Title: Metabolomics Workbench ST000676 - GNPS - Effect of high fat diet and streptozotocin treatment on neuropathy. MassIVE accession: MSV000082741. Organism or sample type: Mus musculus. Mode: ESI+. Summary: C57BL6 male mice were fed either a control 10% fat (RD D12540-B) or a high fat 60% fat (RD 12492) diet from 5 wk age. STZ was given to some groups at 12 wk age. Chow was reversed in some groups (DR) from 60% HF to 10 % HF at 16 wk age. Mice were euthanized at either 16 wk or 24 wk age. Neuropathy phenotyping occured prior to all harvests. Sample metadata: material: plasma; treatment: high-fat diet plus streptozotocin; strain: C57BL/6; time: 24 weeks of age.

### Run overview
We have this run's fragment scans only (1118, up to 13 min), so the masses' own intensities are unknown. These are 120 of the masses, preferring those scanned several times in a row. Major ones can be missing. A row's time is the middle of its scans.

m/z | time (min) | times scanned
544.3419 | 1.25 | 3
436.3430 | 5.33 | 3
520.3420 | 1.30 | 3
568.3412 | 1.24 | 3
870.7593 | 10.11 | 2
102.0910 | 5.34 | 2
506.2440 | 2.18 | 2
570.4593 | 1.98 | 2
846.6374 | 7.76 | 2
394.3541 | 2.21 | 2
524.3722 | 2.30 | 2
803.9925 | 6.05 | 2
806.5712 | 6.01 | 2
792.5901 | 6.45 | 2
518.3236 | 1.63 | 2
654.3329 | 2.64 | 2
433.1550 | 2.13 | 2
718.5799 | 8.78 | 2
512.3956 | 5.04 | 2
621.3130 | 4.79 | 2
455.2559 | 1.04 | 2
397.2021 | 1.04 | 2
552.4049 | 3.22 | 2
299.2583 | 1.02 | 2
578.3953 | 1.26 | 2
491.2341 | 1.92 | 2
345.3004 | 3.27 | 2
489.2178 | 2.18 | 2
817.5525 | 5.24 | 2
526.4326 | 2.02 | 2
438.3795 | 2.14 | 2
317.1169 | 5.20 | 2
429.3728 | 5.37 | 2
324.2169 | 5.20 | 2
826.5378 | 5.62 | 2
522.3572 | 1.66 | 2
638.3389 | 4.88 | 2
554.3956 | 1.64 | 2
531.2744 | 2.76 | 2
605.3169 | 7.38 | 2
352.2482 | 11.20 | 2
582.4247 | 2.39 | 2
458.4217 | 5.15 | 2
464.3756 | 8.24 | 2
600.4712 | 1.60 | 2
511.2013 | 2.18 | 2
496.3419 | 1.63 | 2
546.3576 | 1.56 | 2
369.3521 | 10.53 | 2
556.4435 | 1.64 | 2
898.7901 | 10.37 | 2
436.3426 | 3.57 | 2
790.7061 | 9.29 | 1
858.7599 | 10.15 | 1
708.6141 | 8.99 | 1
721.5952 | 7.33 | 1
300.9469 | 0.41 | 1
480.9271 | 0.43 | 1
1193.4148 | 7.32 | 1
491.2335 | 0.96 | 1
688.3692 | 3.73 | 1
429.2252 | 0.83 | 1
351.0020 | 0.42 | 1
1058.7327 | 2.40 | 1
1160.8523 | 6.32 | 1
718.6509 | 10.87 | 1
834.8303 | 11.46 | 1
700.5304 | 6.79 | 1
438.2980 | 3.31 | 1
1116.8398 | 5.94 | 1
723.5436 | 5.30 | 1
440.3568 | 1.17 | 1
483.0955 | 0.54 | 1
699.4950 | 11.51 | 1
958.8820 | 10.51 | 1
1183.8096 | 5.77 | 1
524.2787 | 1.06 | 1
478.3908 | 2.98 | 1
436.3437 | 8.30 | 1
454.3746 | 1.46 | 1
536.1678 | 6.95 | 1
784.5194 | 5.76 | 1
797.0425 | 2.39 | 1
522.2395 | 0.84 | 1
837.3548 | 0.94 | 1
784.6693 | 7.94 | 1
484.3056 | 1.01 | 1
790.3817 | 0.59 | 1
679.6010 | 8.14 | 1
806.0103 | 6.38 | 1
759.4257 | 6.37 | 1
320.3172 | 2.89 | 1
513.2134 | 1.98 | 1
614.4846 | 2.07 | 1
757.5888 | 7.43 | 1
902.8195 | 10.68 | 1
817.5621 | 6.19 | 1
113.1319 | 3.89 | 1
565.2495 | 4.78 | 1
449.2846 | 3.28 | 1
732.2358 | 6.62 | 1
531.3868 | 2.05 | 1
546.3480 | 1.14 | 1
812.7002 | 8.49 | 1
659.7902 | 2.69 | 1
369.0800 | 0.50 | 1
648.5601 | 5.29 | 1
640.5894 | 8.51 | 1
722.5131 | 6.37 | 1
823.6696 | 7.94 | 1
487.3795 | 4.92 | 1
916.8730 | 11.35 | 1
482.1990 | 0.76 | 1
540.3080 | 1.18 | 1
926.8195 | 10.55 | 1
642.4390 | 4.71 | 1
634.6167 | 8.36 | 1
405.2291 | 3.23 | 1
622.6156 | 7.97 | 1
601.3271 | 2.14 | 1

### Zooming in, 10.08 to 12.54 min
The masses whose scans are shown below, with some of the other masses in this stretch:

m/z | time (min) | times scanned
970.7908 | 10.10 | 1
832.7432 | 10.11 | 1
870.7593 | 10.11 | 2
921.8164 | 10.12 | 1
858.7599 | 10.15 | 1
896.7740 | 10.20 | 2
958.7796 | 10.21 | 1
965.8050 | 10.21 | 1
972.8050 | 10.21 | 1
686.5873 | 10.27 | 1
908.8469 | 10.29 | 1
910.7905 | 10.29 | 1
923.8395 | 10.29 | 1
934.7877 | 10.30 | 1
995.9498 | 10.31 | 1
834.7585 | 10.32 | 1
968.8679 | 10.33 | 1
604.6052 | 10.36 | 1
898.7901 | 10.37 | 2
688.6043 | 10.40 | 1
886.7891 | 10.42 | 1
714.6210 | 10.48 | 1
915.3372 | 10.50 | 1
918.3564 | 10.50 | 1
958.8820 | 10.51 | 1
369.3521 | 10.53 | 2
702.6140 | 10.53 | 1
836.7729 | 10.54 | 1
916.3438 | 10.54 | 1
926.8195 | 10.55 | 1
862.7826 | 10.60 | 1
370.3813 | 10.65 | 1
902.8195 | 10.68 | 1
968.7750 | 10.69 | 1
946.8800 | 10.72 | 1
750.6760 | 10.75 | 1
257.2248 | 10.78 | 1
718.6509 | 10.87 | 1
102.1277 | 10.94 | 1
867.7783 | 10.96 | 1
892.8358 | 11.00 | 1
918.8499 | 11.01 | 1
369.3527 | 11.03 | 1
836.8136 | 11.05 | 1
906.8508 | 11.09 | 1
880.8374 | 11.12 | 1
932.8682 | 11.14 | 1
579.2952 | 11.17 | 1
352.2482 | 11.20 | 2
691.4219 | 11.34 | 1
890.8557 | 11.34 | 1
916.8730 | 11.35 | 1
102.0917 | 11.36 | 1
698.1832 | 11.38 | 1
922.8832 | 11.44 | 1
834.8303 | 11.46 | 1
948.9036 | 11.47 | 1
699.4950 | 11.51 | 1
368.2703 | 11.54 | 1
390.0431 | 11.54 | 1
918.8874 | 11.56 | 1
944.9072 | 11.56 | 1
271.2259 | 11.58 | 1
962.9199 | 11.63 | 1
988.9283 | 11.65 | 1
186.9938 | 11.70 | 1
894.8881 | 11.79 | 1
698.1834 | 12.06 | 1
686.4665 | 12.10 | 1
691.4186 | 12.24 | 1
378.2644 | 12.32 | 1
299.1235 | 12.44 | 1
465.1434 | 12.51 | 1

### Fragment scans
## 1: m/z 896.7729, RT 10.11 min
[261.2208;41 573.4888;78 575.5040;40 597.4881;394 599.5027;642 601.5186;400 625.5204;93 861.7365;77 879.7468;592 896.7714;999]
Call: [M+NH4]+ of TG 54:6, C57H98O6 (rule-based lipid annotation).
Annotated peaks: 261.2208 C18H29O+ | 573.4888 C37H65O4+ | 575.5040 C37H67O4+ | 597.4881 C39H65O4+ | 599.5027 C39H67O4+ | 601.5186 C39H69O4+ | 625.5204 C41H69O4+ | 861.7365 C57H97O5+ (H2O + NH3 lost) | 879.7468 C57H99O6+ (NH3 lost) | 896.7714 precursor

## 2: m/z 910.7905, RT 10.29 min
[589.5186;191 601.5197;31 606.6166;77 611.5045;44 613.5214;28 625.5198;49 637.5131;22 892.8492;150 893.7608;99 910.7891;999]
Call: The ion is C58H104NO6+. (p = 0.99). Likely class: Glycerolipids.
Annotated peaks: 589.5186 C38H69O4+ | 601.5197 C39H69O4+ | 606.6166 C40H80NO2+ | 611.5045 C40H67O4+ | 613.5214 C40H69O4+ | 625.5198 C41H69O4+ | 893.7608 C58H101O6+ (NH3 lost) | 910.7891 precursor

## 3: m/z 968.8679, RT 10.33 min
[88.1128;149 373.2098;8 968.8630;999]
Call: Tentative composition C62H114NO6+. This scan alone may not settle the call. (p = 0.72)

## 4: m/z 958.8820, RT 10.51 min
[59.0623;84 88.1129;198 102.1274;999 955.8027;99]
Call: Tentative composition C61H116NO6+. (p = 0.59)

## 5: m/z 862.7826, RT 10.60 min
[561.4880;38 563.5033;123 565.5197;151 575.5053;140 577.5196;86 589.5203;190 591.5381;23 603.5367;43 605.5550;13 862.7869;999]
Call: Tentative composition C54H104NO6+.
Annotated peaks: 561.4880 C36H65O4+ | 563.5033 C36H67O4+ | 565.5197 C36H69O4+ | 575.5053 C37H67O4+ | 577.5196 C37H69O4+ | 589.5203 C38H69O4+ | 603.5367 C39H71O4+ | 862.7869 precursor

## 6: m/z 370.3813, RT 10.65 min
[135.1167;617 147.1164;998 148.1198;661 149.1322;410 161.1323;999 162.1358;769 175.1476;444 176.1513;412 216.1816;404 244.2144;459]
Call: By mass alone: 161.1323 C12H17+, 149.1322 C11H17+, 147.1164 C11H15+, 135.1167 C10H15+. No formula scored well. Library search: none.

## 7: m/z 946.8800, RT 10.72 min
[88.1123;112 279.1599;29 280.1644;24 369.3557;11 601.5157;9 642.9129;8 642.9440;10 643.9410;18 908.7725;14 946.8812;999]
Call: Tentative composition C60H116NO6+. (p = 0.64).
Annotated peaks: 279.1599 C16H23O4+ | 946.8812 precursor

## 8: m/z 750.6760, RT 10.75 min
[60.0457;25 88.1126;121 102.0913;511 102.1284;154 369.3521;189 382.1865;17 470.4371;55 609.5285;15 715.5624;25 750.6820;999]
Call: Formula candidates: C50H88NO3+, score 0.52. Under C50H88NO3+: peaks explained: 470.4371 C32H56NO+, 369.3521 C27H45+. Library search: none.

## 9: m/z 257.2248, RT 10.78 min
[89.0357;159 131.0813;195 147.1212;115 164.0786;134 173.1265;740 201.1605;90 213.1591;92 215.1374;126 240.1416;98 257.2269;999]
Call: Precursor loses C4H8 to 201.1605. No formula scored well. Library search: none.

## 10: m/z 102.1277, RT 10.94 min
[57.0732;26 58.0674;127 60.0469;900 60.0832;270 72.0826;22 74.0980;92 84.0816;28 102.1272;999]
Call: Tentative composition C6H16N+. May be an in-source fragment. Some main peaks are unassigned, so the spectrum may be mixed.

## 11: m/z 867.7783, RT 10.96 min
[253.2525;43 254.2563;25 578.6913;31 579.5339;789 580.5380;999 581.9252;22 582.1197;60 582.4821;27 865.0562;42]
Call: The ion is C55H104NaO5+. Another ion of the same compound would help confirm this.

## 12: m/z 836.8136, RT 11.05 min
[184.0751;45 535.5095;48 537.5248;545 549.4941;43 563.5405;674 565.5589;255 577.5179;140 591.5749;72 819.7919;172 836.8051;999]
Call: Tentative composition C53H106NO5+.
Annotated peaks: 535.5095 C35H67O3+ | 537.5248 C35H69O3+ | 563.5405 C37H71O3+ | 836.8051 precursor

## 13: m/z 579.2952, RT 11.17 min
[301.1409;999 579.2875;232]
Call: The ion is C32H44NaO8+. This scan alone may not settle the call. (p = 0.97).
Annotated peaks: 301.1409 C16H22NaO4+ | 579.2875 precursor

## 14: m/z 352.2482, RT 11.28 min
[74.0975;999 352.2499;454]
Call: The ion is C20H34NO4+. This scan alone may not settle the call.

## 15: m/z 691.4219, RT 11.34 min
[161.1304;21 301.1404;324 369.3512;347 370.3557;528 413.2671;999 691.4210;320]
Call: Tentative composition C40H60NaO8+. (p = 0.65).
Annotated peaks: 301.1404 C16H22NaO4+ | 691.4210 precursor
Chance of each structure for C40H60O8 [M+Na]+: CCC(C)C(=O)c1c(O)c(CC=C(C)C)c(O)c(C(CCCCC(C)C)c2c(O)c(CC=C(C)C)c(O)c(C(O)C(C)CC)c2O)c1O (in silico), p=19% | none of these, p=81%

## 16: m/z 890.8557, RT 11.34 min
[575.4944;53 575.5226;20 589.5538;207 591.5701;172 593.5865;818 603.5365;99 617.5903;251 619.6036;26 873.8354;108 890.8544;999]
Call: Tentative composition C57H112NO5+.
Annotated peaks: 589.5538 C39H73O3+ | 591.5701 C39H75O3+ | 593.5865 C39H77O3+ | 890.8544 precursor

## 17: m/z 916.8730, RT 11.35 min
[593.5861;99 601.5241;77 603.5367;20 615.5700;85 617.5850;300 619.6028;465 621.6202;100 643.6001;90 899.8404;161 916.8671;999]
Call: Tentative composition C59H114NO5+.
Annotated peaks: 593.5861 C39H77O3+ | 603.5367 C39H71O4+ | 615.5700 C41H75O3+ | 617.5850 C41H77O3+ | 619.6028 C41H79O3+ | 621.6202 C41H81O3+ | 643.6001 C43H79O3+ | 899.8404 C59H111O5+ (NH3 lost) | 916.8671 precursor

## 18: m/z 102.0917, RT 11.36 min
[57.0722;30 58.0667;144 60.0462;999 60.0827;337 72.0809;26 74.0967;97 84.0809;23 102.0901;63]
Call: Tentative composition C5H12NO+. Some main peaks are unassigned, so the spectrum may be mixed.

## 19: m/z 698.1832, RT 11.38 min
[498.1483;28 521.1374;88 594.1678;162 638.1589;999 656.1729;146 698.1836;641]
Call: Precursor loses C2H2O to 656.1729, C2H4O2 to 638.1589. No formula scored well. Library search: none.

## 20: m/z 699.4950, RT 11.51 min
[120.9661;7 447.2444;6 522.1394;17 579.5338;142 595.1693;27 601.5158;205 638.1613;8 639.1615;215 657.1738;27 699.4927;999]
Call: Tentative composition C37H73NaO8P+. (p = 0.81). Likely class: Glycerophospholipids.
Annotated peaks: 579.5338 C35H72NaO4+ | 601.5158 C37H70NaO4+ (H3PO4 lost) | 699.4927 precursor

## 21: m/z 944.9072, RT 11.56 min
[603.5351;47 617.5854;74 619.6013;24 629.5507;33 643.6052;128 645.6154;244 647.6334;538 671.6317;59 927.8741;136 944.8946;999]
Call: Tentative composition C61H118NO5+.
Annotated peaks: 603.5351 C39H71O4+ | 617.5854 C41H77O3+ | 619.6013 C41H79O3+ | 643.6052 C43H79O3+ | 645.6154 C43H81O3+ | 647.6334 C43H83O3+ | 671.6317 C45H83O3+ | 927.8741 C61H115O5+ (NH3 lost) | 944.8946 precursor

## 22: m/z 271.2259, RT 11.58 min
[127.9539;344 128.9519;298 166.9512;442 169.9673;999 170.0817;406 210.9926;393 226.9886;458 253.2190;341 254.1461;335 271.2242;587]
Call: No formula scored well. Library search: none.

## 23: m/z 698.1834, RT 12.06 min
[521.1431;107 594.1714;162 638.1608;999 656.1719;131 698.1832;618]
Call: Precursor loses C2H2O to 656.1719, C2H4O2 to 638.1608. Formula candidates: C44H28NO8+, score 0.08. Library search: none.

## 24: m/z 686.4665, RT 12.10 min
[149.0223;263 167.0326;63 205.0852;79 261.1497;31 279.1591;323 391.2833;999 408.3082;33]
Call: Tentative composition C40H64NO8+. Another ion of the same compound would help confirm this. (p = 0.58).
Annotated peaks: 149.0223 C8H5O3+ | 205.0852 C12H13O3+ | 279.1591 C16H23O4+ | 391.2833 C24H39O4+

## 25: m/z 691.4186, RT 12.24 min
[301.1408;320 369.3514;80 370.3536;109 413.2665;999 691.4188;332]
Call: Tentative composition C40H60NaO8+. (p = 0.68).
Annotated peaks: 301.1408 C16H22NaO4+ | 369.3514 C27H45+ | 691.4188 precursor

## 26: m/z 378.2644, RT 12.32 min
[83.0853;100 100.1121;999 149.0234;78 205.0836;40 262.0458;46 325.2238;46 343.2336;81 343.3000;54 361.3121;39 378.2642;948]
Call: Formula candidates: C22H36NO4+, score 0.62. Under C22H36NO4+: peaks explained: 149.0234 C8H5O3+, 83.0853 C6H11+. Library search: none.

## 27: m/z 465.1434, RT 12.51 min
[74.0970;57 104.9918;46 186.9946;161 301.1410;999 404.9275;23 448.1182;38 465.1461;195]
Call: By mass alone: 74.0970 C4H12N+. Formula candidates: C23H26KN2O6+, score 0.08. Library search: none.

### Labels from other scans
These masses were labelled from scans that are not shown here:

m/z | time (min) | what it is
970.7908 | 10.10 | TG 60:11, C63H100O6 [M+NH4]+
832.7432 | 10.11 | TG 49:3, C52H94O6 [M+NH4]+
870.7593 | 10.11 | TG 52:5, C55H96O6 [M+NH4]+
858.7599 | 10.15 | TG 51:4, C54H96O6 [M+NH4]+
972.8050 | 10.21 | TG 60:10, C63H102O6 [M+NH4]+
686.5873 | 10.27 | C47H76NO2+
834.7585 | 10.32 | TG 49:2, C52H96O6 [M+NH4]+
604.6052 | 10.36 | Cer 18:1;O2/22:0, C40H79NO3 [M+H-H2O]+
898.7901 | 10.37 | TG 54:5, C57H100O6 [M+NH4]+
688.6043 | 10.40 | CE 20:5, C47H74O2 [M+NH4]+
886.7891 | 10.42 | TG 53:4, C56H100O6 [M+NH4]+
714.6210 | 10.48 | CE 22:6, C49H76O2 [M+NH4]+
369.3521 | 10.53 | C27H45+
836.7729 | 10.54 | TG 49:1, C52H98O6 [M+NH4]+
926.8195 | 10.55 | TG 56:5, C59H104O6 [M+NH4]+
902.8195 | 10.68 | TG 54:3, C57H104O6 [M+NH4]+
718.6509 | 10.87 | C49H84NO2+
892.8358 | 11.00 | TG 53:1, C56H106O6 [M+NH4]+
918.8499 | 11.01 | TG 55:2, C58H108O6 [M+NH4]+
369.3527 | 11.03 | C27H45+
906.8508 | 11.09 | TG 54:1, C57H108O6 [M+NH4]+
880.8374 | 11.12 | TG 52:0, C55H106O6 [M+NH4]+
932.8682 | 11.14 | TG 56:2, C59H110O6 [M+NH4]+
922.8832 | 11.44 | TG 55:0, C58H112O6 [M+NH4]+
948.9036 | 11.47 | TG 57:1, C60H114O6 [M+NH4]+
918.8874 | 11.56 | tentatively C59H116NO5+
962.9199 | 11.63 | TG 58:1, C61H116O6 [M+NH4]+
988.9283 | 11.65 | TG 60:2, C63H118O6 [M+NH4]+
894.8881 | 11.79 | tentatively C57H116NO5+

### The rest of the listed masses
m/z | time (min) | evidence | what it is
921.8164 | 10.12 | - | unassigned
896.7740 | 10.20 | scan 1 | TG 54:6, C57H98O6 [M+NH4]+
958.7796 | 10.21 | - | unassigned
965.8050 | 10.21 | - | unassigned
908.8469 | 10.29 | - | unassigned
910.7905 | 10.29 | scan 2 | C58H104NO6+
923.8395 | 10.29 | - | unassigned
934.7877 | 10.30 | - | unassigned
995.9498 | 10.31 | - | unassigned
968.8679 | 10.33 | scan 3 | tentatively C62H114NO6+
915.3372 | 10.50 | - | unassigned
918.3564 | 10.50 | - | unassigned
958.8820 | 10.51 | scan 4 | tentatively C61H116NO6+
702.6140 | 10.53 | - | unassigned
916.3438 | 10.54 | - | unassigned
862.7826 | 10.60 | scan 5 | tentatively C54H104NO6+
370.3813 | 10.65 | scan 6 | unassigned
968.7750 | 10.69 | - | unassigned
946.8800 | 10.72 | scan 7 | tentatively C60H116NO6+
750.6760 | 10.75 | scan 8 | unassigned
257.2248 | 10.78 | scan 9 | unassigned
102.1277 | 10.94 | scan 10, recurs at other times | tentatively C6H16N+ (the spectrum may be mixed) (perhaps background, or a peak's tail)
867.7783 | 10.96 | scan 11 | probably C55H104NaO5+
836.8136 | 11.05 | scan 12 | tentatively C53H106NO5+
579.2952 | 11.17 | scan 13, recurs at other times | probably C32H44NaO8+ (perhaps background, or a peak's tail)
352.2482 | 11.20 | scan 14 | probably C20H34NO4+
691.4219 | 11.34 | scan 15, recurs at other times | tentatively C40H60NaO8+ (perhaps background, or a peak's tail)
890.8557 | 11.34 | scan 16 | tentatively C57H112NO5+
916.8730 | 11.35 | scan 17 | tentatively C59H114NO5+
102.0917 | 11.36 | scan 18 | tentatively C5H12NO+ (the spectrum may be mixed)
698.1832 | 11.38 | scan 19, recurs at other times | unassigned (perhaps background, or a peak's tail)
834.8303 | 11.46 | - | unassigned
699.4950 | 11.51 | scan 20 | tentatively C37H73NaO8P+
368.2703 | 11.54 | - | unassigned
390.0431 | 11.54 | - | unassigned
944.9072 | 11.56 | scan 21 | tentatively C61H118NO5+
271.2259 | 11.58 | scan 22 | unassigned
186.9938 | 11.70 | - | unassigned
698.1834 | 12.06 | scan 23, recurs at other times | unassigned (perhaps background, or a peak's tail)
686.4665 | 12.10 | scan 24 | tentatively C40H64NO8+
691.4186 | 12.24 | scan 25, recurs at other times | tentatively C40H60NaO8+ (perhaps background, or a peak's tail)
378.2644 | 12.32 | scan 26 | unassigned
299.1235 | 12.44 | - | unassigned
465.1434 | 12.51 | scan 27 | unassigned